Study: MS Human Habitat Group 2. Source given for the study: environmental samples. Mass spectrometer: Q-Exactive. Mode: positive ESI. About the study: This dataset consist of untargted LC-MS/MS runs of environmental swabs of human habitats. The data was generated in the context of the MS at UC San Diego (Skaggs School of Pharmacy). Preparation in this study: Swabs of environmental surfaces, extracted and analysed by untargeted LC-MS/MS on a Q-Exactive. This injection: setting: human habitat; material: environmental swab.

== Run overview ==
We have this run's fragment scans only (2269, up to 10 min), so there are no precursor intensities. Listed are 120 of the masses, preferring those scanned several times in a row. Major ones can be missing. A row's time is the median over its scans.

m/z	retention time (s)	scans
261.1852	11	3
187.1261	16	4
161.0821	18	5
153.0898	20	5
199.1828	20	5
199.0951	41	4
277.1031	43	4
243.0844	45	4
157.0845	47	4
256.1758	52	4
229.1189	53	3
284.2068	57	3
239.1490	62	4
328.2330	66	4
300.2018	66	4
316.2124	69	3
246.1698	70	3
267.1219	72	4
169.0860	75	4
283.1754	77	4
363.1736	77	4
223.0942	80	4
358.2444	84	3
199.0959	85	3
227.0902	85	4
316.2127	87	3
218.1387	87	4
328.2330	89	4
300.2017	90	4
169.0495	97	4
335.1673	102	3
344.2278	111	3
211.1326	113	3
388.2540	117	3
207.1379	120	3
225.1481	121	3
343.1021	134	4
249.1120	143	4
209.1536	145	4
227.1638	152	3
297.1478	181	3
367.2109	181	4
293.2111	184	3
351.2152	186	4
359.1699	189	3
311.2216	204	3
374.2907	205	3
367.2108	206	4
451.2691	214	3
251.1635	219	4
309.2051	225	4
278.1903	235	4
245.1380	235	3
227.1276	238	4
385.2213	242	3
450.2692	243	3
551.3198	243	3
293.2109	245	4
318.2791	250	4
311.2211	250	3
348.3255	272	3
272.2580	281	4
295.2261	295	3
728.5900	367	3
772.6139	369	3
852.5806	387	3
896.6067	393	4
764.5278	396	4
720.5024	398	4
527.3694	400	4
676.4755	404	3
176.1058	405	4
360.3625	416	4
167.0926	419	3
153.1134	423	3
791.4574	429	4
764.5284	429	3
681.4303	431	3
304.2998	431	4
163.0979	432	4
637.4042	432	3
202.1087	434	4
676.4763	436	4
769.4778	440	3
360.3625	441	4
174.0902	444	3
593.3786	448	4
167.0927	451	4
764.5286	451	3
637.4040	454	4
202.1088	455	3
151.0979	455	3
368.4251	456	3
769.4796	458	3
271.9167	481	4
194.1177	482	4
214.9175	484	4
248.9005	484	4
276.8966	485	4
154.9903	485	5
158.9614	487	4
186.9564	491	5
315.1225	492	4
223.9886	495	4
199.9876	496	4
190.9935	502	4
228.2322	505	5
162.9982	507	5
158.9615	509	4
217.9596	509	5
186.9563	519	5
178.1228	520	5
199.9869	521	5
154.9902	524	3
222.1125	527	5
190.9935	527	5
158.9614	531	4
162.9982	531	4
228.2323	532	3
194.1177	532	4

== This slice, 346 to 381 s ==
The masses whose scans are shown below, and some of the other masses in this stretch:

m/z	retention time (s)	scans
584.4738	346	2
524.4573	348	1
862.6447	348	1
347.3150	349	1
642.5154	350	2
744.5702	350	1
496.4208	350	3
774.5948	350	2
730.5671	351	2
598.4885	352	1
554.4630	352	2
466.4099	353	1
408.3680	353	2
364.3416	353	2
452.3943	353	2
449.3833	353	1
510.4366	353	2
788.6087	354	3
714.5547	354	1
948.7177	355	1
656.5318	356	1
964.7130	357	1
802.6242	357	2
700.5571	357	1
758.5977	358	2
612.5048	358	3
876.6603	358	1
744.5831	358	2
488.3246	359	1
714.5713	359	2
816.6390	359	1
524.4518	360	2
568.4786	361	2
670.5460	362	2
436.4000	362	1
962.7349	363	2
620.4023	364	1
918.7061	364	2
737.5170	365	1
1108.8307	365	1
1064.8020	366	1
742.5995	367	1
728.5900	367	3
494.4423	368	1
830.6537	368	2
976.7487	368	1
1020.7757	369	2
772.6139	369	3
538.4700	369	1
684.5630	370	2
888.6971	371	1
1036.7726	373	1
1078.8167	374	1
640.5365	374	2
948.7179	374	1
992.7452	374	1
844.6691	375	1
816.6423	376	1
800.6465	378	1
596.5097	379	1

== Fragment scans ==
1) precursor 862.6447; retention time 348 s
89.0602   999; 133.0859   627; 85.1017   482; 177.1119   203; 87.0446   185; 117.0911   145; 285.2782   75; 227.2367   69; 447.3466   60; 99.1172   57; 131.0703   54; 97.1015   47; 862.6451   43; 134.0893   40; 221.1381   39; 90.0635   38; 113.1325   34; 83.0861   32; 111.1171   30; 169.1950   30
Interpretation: Likely formula C43H88O15 ([M+NH4]+, ion C43H92NO15+). Class: Organooxygen compounds.
Annotated peaks: m/z 85.1017 C6H13+; m/z 87.0446 C4H7O2+; m/z 89.0602 C4H9O2+; m/z 97.1015 C7H13+; m/z 99.1172 C7H15+; m/z 117.0911 C6H13O2+; m/z 131.0703 C6H11O3+; m/z 177.1119 C8H17O4+; m/z 227.2367 C15H31O+; m/z 285.2782 C18H37O2+; m/z 447.3466 C28H47O4+; m/z 862.6451 C43H92NO15+ precursor

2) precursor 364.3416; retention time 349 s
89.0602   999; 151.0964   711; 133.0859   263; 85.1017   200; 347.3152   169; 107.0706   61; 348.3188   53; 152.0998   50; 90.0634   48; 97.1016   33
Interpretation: Tentatively 2-[2-(2-tetradecoxyethoxy)ethoxy]ethanol, CCCCCCCCCCCCCCOCCOCCOCCO or a related isomer (C20H42O4, [M+NH4]+). Class: Organooxygen compounds.
Annotated peaks: m/z 85.1017 C6H13+; m/z 107.0706 C4H11O3+; m/z 151.0964 C6H15O4+; m/z 347.3152 C20H43O4+ (NH3 lost)

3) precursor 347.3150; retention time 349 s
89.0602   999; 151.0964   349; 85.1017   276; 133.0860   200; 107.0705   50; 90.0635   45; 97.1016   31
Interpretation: Comes out with scan 2, and the two masses fit one molecule, C20H42O4, as [M+NH4]+ there and [M+H]+ here. That would make the ion C20H43O4+.
Annotated peaks: m/z 85.1017 C6H13+; m/z 107.0705 C4H11O3+; m/z 151.0964 C6H15O4+

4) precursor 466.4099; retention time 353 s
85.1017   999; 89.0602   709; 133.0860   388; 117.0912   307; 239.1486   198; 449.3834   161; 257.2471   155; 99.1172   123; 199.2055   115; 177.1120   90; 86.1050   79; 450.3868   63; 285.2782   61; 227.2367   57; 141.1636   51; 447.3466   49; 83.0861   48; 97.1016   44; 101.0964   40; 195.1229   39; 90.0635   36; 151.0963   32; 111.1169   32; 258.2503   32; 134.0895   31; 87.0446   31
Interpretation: Likely formula C25H52O6 ([M+NH4]+, ion C25H56NO6+).
Annotated peaks: m/z 83.0861 C6H11+; m/z 85.1017 C6H13+; m/z 97.1016 C7H13+; m/z 99.1172 C7H15+; m/z 101.0964 C6H13O+; m/z 117.0912 C6H13O2+; m/z 141.1636 C10H21+; m/z 199.2055 C13H27O+; m/z 227.2367 C15H31O+; m/z 239.1486 C10H23O6+; m/z 449.3834 C25H53O6+ (NH3 lost)
Possible structures for C25H52O6 [M+NH4]+ (probability): CCCCCCCCCCOCC(C)OCC(C)OCC(C)OCC(C)OCC(C)O (in silico): 0.19; CCCCCCCCCCOC(C)COC(C)COC(C)COC(C)COC(C)CO: 0.04; not listed: 0.77

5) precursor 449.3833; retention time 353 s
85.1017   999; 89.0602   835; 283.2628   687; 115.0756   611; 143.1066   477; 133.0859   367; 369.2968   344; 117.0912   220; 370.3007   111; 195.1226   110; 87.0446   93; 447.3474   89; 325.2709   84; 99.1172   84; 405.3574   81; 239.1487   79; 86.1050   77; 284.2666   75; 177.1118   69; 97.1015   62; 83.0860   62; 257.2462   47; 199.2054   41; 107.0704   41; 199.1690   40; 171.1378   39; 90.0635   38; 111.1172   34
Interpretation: Appears at about the same time as scan 4, and together they fit one molecule, C25H52O6, as [M+NH4]+ there and [M+H]+ here. Tentatively CCCCCCCCCCCCCCCOCCOCCOCCOCCOCCO or a related isomer (C25H52O6, [M+H]+). Class: Organooxygen compounds.
Annotated peaks: m/z 83.0860 C6H11+; m/z 85.1017 C6H13+; m/z 87.0446 C4H7O2+; m/z 97.1015 C7H13+; m/z 99.1172 C7H15+; m/z 107.0704 C4H11O3+; m/z 115.0756 C6H11O2+; m/z 117.0912 C6H13O2+; m/z 143.1066 C8H15O2+; m/z 195.1226 C8H19O5+; m/z 199.2054 C13H27O+; m/z 239.1487 C10H23O6+; m/z 405.3574 C23H49O5+ (C2H4O lost)
Possible structures for C25H52O6 [M+H]+ (probability): CCCCCCCCCCCCCCCOCCOCCOCCOCCOCCO: 0.26; CC(C)CCCC(C)CCCC(C)CCOCCOCCOCCOCCOCCO: 0.04; not listed: 0.70

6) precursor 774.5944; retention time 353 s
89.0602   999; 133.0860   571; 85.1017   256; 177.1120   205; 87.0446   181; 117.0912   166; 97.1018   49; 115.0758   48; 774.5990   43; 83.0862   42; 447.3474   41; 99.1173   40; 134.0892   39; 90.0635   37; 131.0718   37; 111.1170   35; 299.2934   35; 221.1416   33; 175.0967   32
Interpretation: Likely formula C39H80O13 ([M+NH4]+, ion C39H84NO13+).
Annotated peaks: m/z 83.0862 C6H11+; m/z 85.1017 C6H13+; m/z 87.0446 C4H7O2+; m/z 89.0602 C4H9O2+; m/z 97.1018 C7H13+; m/z 99.1173 C7H15+; m/z 115.0758 C6H11O2+; m/z 117.0912 C6H13O2+; m/z 177.1120 C8H17O4+; m/z 774.5990 C39H84NO13+ precursor
Possible structures for C39H80O13 [M+NH4]+ (probability): CCCCCCCCCCCCCCCOCCOCCOCCOCCOCCOCCOCCOCCOCCOCCOCCOCCO: 0.49; not listed: 0.51

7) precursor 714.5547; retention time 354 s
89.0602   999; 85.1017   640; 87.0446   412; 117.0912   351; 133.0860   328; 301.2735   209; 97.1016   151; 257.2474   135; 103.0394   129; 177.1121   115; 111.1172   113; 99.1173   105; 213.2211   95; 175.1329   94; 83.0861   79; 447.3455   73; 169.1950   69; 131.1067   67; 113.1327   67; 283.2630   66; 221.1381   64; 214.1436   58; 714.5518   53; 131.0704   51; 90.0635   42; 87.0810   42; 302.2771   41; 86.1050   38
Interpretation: Small ions: 169.1950 C12H25+, 131.0704 C6H11O3+, 117.0912 C6H13O2+, 113.1327 C8H17+, 111.1172 C8H15+, 103.0394 C4H7O3+, 99.1173 C7H15+, 97.1016 C7H13+, 89.0602 C4H9O2+, 87.0446 C4H7O2+, 85.1017 C6H13+, 83.0861 C6H11+. Possible markers: 89.0602 (polyethylene glycol unit). Formula candidates: C40H76NO9+, score 0.26.

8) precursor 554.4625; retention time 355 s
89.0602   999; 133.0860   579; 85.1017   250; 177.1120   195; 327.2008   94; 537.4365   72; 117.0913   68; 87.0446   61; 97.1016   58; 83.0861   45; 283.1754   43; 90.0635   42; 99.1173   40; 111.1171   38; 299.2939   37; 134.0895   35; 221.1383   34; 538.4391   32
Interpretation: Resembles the [M+NH4]+ spectrum of Polidocanol (CCCCCCCCCCCCOCCOCCOCCOCCOCCOCCOCCOCCOCCO, m/z 600.4681); the precursor differs by -CH2O2. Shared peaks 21, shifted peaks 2. So [M+NH4]+ of C29H60O8. The scaffold is a hypothesis.
Annotated peaks: m/z 83.0861 C6H11+; m/z 85.1017 C6H13+; m/z 87.0446 C4H7O2+; m/z 97.1016 C7H13+; m/z 99.1173 C7H15+; m/z 111.1171 C8H15+; m/z 117.0913 C6H13O2+; m/z 283.1754 C12H27O7+; m/z 327.2008 C14H31O8+; m/z 537.4365 C29H61O8+ (NH3 lost)

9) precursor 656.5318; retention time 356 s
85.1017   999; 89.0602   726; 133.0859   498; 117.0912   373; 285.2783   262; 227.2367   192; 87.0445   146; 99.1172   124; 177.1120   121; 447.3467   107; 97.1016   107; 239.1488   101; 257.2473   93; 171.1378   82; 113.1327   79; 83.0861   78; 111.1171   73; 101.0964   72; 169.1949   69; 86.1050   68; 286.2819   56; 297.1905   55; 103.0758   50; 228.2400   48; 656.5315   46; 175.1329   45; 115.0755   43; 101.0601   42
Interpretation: Likely formula C34H70O10 ([M+NH4]+, ion C34H74NO10+). Class: Organooxygen compounds.
Annotated peaks: m/z 83.0861 C6H11+; m/z 85.1017 C6H13+; m/z 87.0445 C4H7O2+; m/z 97.1016 C7H13+; m/z 99.1172 C7H15+; m/z 101.0601 C5H9O2+; m/z 101.0964 C6H13O+; m/z 103.0758 C5H11O2+; m/z 111.1171 C8H15+; m/z 113.1327 C8H17+; m/z 115.0755 C6H11O2+; m/z 117.0912 C6H13O2+; m/z 169.1949 C12H25+; m/z 171.1378 C10H19O2+; m/z 175.1329 C9H19O3+; m/z 227.2367 C15H31O+; m/z 239.1488 C10H23O6+; m/z 257.2473 C16H33O2+; m/z 285.2783 C18H37O2+; m/z 297.1905 C13H29O7+; m/z 656.5315 C34H74NO10+ precursor
Possible structures for C34H70O10 [M+NH4]+ (probability): CCCCCCCCCCOCC(C)OCC(C)OCC(C)OCC(C)OCC(C)OCC(C)OCCOCCOCCO (in silico): 0.21; not listed: 0.79

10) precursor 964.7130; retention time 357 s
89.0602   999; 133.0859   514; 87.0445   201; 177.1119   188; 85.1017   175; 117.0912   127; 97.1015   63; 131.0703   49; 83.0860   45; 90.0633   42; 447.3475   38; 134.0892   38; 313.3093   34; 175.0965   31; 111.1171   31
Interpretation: Likely formula C48H98O17 ([M+NH4]+, ion C48H102NO17+).
Annotated peaks: m/z 83.0860 C6H11+; m/z 85.1017 C6H13+; m/z 87.0445 C4H7O2+; m/z 89.0602 C4H9O2+; m/z 97.1015 C7H13+; m/z 117.0912 C6H13O2+; m/z 131.0703 C6H11O3+; m/z 177.1119 C8H17O4+

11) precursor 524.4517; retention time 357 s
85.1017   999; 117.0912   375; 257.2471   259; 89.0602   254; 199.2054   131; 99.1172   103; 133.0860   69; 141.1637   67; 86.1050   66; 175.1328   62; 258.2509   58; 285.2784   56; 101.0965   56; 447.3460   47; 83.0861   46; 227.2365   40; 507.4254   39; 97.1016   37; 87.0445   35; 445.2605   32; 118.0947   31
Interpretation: Likely formula C28H58O7 ([M+NH4]+, ion C28H62NO7+).
Annotated peaks: m/z 83.0861 C6H11+; m/z 85.1017 C6H13+; m/z 99.1172 C7H15+; m/z 101.0965 C6H13O+; m/z 117.0912 C6H13O2+; m/z 141.1637 C10H21+; m/z 175.1328 C9H19O3+; m/z 199.2054 C13H27O+; m/z 257.2471 C16H33O2+; m/z 285.2784 C18H37O2+
Possible structures for C28H58O7 [M+NH4]+ (probability): CCCCCCCCCCOCC(C)OCC(C)OCC(C)OCC(C)OCC(C)OCC(C)O (in silico): 0.22; not listed: 0.78

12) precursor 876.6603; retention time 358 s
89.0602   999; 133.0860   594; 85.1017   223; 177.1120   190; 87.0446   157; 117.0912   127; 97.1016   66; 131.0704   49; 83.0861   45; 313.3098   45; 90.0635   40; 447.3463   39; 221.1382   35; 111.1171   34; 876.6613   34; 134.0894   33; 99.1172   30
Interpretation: Likely formula C44H90O15 ([M+NH4]+, ion C44H94NO15+).
Annotated peaks: m/z 83.0861 C6H11+; m/z 85.1017 C6H13+; m/z 87.0446 C4H7O2+; m/z 89.0602 C4H9O2+; m/z 97.1016 C7H13+; m/z 117.0912 C6H13O2+; m/z 131.0704 C6H11O3+; m/z 177.1120 C8H17O4+; m/z 313.3098 C20H41O2+; m/z 876.6613 C44H94NO15+ precursor
Possible structures for C44H90O15 [M+NH4]+ (probability): CCCCCCCCCCCCCCCCOCCOCCOCCOCCOCCOCCOCCOCCOCCOCCOCCOCCOCCOCCO: 0.43; not listed: 0.57

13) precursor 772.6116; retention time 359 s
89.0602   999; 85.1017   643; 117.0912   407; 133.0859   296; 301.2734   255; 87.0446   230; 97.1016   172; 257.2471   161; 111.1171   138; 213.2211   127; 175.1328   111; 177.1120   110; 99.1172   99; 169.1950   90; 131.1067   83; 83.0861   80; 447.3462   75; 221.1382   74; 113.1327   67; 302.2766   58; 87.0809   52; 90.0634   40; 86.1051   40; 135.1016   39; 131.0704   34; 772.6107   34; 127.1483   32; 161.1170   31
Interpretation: Tentatively CCCCCCCCCCCCCCCCCCOCCOCCOCCOCCOCCOCCOCCOCCOCCOCCOCCO or a related isomer (C40H82O12, [M+NH4]+).
Annotated peaks: m/z 83.0861 C6H11+; m/z 85.1017 C6H13+; m/z 87.0446 C4H7O2+; m/z 87.0809 C5H11O+; m/z 89.0602 C4H9O2+; m/z 97.1016 C7H13+; m/z 99.1172 C7H15+; m/z 111.1171 C8H15+; m/z 113.1327 C8H17+; m/z 117.0912 C6H13O2+; m/z 131.1067 C7H15O2+; m/z 169.1950 C12H25+; m/z 175.1328 C9H19O3+; m/z 177.1120 C8H17O4+; m/z 213.2211 C14H29O+; m/z 221.1382 C10H21O5+; m/z 257.2471 C16H33O2+; m/z 301.2734 C18H37O3+; m/z 772.6107 C40H86NO12+ precursor

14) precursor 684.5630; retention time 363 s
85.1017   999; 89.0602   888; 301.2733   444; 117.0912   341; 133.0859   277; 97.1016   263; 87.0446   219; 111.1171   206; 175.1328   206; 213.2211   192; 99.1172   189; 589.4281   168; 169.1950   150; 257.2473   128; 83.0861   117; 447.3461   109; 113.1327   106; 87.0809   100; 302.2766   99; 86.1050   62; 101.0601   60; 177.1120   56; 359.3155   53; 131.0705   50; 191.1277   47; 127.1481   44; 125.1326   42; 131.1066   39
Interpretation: Likely formula C36H74O10 ([M+NH4]+, ion C36H78NO10+). Class: Organooxygen compounds.
Annotated peaks: m/z 83.0861 C6H11+; m/z 85.1017 C6H13+; m/z 87.0446 C4H7O2+; m/z 87.0809 C5H11O+; m/z 97.1016 C7H13+; m/z 99.1172 C7H15+; m/z 101.0601 C5H9O2+; m/z 111.1171 C8H15+; m/z 113.1327 C8H17+; m/z 117.0912 C6H13O2+; m/z 125.1326 C9H17+; m/z 127.1481 C9H19+; m/z 131.0705 C6H11O3+; m/z 169.1950 C12H25+; m/z 175.1328 C9H19O3+; m/z 191.1277 C9H19O4+; m/z 213.2211 C14H29O+; m/z 257.2473 C16H33O2+; m/z 301.2733 C18H37O3+; m/z 359.3155 C21H43O4+

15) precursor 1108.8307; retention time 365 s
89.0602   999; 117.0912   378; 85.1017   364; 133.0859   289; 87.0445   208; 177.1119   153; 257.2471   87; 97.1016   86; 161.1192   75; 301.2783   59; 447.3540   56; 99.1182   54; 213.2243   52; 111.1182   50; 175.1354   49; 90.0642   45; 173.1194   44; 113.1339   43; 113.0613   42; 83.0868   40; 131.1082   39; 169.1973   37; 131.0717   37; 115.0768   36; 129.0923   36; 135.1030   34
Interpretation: Small ions: 117.0912 C6H13O2+, 97.1016 C7H13+, 89.0602 C4H9O2+, 87.0445 C4H7O2+, 85.1017 C6H13+. Possible markers: 89.0602 (polyethylene glycol unit).

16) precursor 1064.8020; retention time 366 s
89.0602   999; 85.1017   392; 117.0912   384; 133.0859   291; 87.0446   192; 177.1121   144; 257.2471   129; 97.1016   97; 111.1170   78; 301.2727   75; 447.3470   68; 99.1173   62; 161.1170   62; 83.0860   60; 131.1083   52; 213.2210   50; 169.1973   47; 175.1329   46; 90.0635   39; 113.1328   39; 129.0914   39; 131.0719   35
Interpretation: Tentative composition C54H114NO18+.
Annotated peaks: m/z 83.0860 C6H11+; m/z 85.1017 C6H13+; m/z 87.0446 C4H7O2+; m/z 89.0602 C4H9O2+; m/z 97.1016 C7H13+; m/z 99.1173 C7H15+; m/z 111.1170 C8H15+; m/z 117.0912 C6H13O2+; m/z 161.1170 C8H17O3+; m/z 175.1329 C9H19O3+; m/z 177.1121 C8H17O4+; m/z 213.2210 C14H29O+; m/z 257.2471 C16H33O2+; m/z 301.2727 C18H37O3+; m/z 447.3470 C28H47O4+

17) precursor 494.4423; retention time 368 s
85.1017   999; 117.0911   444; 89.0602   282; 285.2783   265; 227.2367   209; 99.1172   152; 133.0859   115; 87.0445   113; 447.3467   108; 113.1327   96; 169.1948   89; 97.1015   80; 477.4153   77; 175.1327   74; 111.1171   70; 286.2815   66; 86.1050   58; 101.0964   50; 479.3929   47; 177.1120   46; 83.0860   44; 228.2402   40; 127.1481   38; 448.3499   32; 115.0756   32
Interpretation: Likely formula C27H56O6 ([M+NH4]+, ion C27H60NO6+).
Annotated peaks: m/z 83.0860 C6H11+; m/z 85.1017 C6H13+; m/z 87.0445 C4H7O2+; m/z 97.1015 C7H13+; m/z 99.1172 C7H15+; m/z 101.0964 C6H13O+; m/z 111.1171 C8H15+; m/z 113.1327 C8H17+; m/z 117.0911 C6H13O2+; m/z 169.1948 C12H25+; m/z 175.1327 C9H19O3+; m/z 227.2367 C15H31O+; m/z 477.4153 C27H57O6+ (NH3 lost)
Possible structures for C27H56O6 [M+NH4]+ (probability): CCCCCCCCCCCCOCC(C)OCC(C)OCC(C)OCC(C)OCC(C)O (in silico): 0.20; CCCCCCCCCCCCOC(C)COC(C)COC(C)COC(C)COC(C)CO: 0.07; not listed: 0.73

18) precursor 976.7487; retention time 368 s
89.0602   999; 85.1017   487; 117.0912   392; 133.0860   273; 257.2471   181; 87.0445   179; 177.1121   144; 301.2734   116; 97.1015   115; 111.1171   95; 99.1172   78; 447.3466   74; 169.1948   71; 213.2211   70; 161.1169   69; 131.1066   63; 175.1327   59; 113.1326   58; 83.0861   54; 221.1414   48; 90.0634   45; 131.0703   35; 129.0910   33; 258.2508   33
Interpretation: Small ions: 169.1948 C12H25+, 117.0912 C6H13O2+, 113.1326 C8H17+, 111.1171 C8H15+, 99.1172 C7H15+, 97.1015 C7H13+, 89.0602 C4H9O2+, 87.0445 C4H7O2+, 85.1017 C6H13+, 83.0861 C6H11+. Possible markers: 89.0602 (polyethylene glycol unit).

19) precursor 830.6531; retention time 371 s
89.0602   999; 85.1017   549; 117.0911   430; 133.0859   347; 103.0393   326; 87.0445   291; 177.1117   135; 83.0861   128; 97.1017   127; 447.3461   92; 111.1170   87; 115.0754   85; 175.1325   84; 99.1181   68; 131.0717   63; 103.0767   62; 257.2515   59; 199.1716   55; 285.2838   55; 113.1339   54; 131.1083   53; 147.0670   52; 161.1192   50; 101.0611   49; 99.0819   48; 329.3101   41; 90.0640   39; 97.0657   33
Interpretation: Likely formula C43H88O13 ([M+NH4]+, ion C43H92NO13+).
Annotated peaks: m/z 83.0861 C6H11+; m/z 85.1017 C6H13+; m/z 87.0445 C4H7O2+; m/z 89.0602 C4H9O2+; m/z 97.1017 C7H13+; m/z 103.0393 C4H7O3+; m/z 111.1170 C8H15+; m/z 115.0754 C6H11O2+; m/z 117.0911 C6H13O2+; m/z 175.1325 C9H19O3+; m/z 177.1117 C8H17O4+; m/z 447.3461 C28H47O4+

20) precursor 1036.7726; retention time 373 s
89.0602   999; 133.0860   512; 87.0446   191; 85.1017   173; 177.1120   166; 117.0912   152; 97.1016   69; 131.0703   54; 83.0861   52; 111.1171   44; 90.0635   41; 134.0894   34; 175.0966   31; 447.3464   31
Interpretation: Likely formula C52H106O18 ([M+NH4]+, ion C52H110NO18+).
Annotated peaks: m/z 83.0861 C6H11+; m/z 85.1017 C6H13+; m/z 87.0446 C4H7O2+; m/z 89.0602 C4H9O2+; m/z 97.1016 C7H13+; m/z 111.1171 C8H15+; m/z 117.0912 C6H13O2+; m/z 131.0703 C6H11O3+; m/z 177.1120 C8H17O4+
Possible structures for C52H106O18 [M+NH4]+ (probability): CCCCCCCCCCCCCCCCCCOCCOCCOCCOCCOCCOCCOCCOCCOCCOCCOCCOCCOCCOCCOCCOCCOCCO: 0.48; not listed: 0.52

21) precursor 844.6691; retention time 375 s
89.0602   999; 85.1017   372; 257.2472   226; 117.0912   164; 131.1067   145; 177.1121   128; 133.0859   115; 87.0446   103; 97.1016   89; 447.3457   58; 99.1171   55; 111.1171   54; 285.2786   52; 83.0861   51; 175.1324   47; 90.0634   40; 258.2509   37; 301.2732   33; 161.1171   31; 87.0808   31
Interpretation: Likely formula C44H90O13 ([M+NH4]+, ion C44H94NO13+). Class: Organooxygen compounds.
Annotated peaks: m/z 83.0861 C6H11+; m/z 85.1017 C6H13+; m/z 87.0446 C4H7O2+; m/z 97.1016 C7H13+; m/z 99.1171 C7H15+; m/z 111.1171 C8H15+; m/z 117.0912 C6H13O2+; m/z 131.1067 C7H15O2+; m/z 175.1324 C9H19O3+; m/z 257.2472 C16H33O2+; m/z 285.2786 C18H37O2+; m/z 447.3457 C28H47O4+
Possible structures for C44H90O13 [M+NH4]+ (probability): CCCCCCCCCCCCCCOCC(C)OCC(C)OCC(C)OCC(C)OCC(C)OCC(C)OCCOCCOCCOCCOCCOCCO: 0.11; not listed: 0.89

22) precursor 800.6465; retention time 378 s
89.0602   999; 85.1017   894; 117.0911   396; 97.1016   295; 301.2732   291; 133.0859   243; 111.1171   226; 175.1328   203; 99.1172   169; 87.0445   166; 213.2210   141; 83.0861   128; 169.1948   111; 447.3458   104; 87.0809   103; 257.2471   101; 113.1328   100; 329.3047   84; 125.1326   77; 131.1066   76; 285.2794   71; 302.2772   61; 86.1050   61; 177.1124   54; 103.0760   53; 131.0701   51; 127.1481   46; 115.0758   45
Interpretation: Likely formula C42H86O12 ([M+NH4]+, ion C42H90NO12+).
Annotated peaks: m/z 83.0861 C6H11+; m/z 85.1017 C6H13+; m/z 87.0445 C4H7O2+; m/z 87.0809 C5H11O+; m/z 97.1016 C7H13+; m/z 99.1172 C7H15+; m/z 103.0760 C5H11O2+; m/z 111.1171 C8H15+; m/z 113.1328 C8H17+; m/z 115.0758 C6H11O2+; m/z 117.0911 C6H13O2+; m/z 125.1326 C9H17+; m/z 127.1481 C9H19+; m/z 131.0701 C6H11O3+; m/z 131.1066 C7H15O2+; m/z 169.1948 C12H25+; m/z 175.1328 C9H19O3+; m/z 213.2210 C14H29O+; m/z 257.2471 C16H33O2+; m/z 285.2794 C18H37O2+; m/z 301.2732 C18H37O3+; m/z 329.3047 C20H41O3+
Possible structures for C42H86O12 [M+NH4]+ (probability): CCCCCCCCCCCCCCOCC(C)OCC(C)OCC(C)OCC(C)OCC(C)OCC(C)OCCOCCOCCOCCOCCO: 0.25; not listed: 0.75

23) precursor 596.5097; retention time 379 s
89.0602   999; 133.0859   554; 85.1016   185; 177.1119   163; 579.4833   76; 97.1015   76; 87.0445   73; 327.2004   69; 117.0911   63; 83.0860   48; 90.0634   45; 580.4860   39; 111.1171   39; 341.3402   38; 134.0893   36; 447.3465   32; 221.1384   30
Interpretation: Likely formula C32H66O8 ([M+NH4]+, ion C32H70NO8+). Class: Organooxygen compounds.
Annotated peaks: m/z 83.0860 C6H11+; m/z 85.1016 C6H13+; m/z 87.0445 C4H7O2+; m/z 97.1015 C7H13+; m/z 117.0911 C6H13O2+; m/z 327.2004 C14H31O8+; m/z 579.4833 C32H67O8+ (NH3 lost)
Possible structures for C32H66O8 [M+NH4]+ (probability): CCCCCCCCCCCCCCCCCCOCCOCCOCCOCCOCCOCCOCCO: 0.51; not listed: 0.49

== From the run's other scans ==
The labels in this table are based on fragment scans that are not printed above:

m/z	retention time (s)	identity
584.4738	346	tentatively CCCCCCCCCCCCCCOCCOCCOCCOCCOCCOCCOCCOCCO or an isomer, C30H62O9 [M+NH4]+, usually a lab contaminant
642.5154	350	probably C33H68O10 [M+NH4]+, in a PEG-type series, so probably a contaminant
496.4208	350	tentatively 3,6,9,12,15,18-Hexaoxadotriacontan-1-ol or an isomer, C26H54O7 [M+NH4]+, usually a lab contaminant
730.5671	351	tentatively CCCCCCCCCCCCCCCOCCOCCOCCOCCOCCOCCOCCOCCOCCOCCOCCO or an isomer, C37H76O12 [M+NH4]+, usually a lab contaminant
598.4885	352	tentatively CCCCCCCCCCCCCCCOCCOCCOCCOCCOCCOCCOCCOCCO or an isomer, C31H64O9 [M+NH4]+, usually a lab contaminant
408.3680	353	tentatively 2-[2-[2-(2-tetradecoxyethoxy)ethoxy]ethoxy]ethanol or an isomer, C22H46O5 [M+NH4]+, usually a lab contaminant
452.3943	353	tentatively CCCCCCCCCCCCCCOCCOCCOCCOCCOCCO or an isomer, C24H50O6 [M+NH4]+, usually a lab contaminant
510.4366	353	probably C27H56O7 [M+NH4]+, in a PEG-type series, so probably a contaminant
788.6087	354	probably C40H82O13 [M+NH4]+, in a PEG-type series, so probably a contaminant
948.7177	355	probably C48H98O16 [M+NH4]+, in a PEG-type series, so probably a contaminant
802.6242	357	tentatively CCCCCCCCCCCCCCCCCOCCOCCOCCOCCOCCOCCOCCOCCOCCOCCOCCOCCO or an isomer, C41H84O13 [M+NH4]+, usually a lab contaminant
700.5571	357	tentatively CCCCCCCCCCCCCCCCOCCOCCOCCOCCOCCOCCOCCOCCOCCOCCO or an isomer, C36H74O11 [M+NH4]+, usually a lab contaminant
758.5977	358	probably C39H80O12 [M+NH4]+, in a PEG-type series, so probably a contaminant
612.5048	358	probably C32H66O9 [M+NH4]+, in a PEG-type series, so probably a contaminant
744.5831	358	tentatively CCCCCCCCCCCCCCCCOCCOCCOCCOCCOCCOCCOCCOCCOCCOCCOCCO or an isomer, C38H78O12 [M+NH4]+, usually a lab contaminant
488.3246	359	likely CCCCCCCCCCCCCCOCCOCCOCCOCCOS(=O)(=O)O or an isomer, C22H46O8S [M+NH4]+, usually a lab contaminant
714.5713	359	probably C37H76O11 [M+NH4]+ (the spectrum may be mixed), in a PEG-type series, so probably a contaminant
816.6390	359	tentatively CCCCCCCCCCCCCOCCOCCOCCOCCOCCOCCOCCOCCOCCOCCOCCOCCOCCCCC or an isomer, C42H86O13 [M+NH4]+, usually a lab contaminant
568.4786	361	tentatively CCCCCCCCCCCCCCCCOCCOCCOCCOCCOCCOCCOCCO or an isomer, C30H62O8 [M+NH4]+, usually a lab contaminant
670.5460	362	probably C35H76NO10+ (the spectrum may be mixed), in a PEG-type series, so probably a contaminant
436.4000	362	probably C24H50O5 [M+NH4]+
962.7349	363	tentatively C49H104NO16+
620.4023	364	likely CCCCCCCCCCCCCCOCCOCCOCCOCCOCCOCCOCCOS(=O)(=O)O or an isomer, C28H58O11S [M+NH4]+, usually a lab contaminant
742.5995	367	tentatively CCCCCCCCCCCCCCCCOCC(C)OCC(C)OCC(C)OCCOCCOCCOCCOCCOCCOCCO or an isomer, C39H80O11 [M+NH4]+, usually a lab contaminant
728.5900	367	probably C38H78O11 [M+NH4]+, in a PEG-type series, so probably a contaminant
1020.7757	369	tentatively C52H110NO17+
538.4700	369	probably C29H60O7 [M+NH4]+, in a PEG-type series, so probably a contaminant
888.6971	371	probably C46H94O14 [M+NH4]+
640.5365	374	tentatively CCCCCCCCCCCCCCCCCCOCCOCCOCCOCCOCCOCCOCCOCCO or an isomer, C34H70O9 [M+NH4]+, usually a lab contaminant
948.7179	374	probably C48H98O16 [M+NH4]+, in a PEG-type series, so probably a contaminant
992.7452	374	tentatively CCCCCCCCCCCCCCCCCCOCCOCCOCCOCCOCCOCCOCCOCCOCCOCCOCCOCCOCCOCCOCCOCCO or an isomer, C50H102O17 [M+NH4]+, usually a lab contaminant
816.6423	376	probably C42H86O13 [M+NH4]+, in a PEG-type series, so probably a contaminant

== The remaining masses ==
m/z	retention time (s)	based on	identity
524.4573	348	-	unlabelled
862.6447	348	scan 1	probably C43H88O15 [M+NH4]+, in a PEG-type series, so probably a contaminant
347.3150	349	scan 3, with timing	probably [M+H]+ of the molecule that gives 364.3416 (tentatively 2-[2-(2-tetradecoxyethoxy)ethoxy]ethanol or an isomer), usually a lab contaminant
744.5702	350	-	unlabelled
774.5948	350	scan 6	probably C39H80O13 [M+NH4]+, in a PEG-type series, so probably a contaminant
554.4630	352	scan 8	probably C29H60O8 [M+NH4]+, in a PEG-type series, so probably a contaminant
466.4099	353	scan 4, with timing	probably [M+NH4]+ of the molecule that gives 449.3833 (tentatively CCCCCCCCCCCCCCCOCCOCCOCCOCCOCCO or an isomer), usually a lab contaminant
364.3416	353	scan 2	tentatively 2-[2-(2-tetradecoxyethoxy)ethoxy]ethanol or an isomer, C20H42O4 [M+NH4]+, usually a lab contaminant
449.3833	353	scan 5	tentatively CCCCCCCCCCCCCCCOCCOCCOCCOCCOCCO or an isomer, C25H52O6 [M+H]+, usually a lab contaminant
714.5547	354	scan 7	unlabelled
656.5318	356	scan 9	probably C34H70O10 [M+NH4]+, in a PEG-type series, so probably a contaminant
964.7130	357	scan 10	probably C48H98O17 [M+NH4]+, in a PEG-type series, so probably a contaminant
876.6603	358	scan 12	probably C44H90O15 [M+NH4]+, in a PEG-type series, so probably a contaminant
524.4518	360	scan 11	probably C28H58O7 [M+NH4]+, in a PEG-type series, so probably a contaminant
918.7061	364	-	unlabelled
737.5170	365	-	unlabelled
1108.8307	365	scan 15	unlabelled
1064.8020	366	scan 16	tentatively C54H114NO18+
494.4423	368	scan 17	probably C27H56O6 [M+NH4]+, in a PEG-type series, so probably a contaminant
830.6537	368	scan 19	probably C43H88O13 [M+NH4]+
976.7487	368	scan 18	unlabelled
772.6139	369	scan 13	tentatively CCCCCCCCCCCCCCCCCCOCCOCCOCCOCCOCCOCCOCCOCCOCCOCCOCCO or an isomer, C40H82O12 [M+NH4]+, usually a lab contaminant
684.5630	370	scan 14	probably C36H74O10 [M+NH4]+, in a PEG-type series, so probably a contaminant
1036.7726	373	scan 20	probably C52H106O18 [M+NH4]+, in a PEG-type series, so probably a contaminant
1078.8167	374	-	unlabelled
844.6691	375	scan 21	probably C44H90O13 [M+NH4]+
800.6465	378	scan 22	probably C42H86O12 [M+NH4]+
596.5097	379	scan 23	probably C32H66O8 [M+NH4]+, in a PEG-type series, so probably a contaminant

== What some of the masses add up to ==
- At 353 s, 2 masses probably come from one molecule, tentatively 2-[2-(2-tetradecoxyethoxy)ethoxy]ethanol or an isomer (C20H42O4), usually a lab contaminant: 364.3416 [M+NH4]+ and 347.3150 [M+H]+.
- At 353 s, 2 masses probably come from one molecule, tentatively CCCCCCCCCCCCCCCOCCOCCOCCOCCOCCO or an isomer (C25H52O6), usually a lab contaminant: 449.3833 [M+H]+ and 466.4099 [M+NH4]+.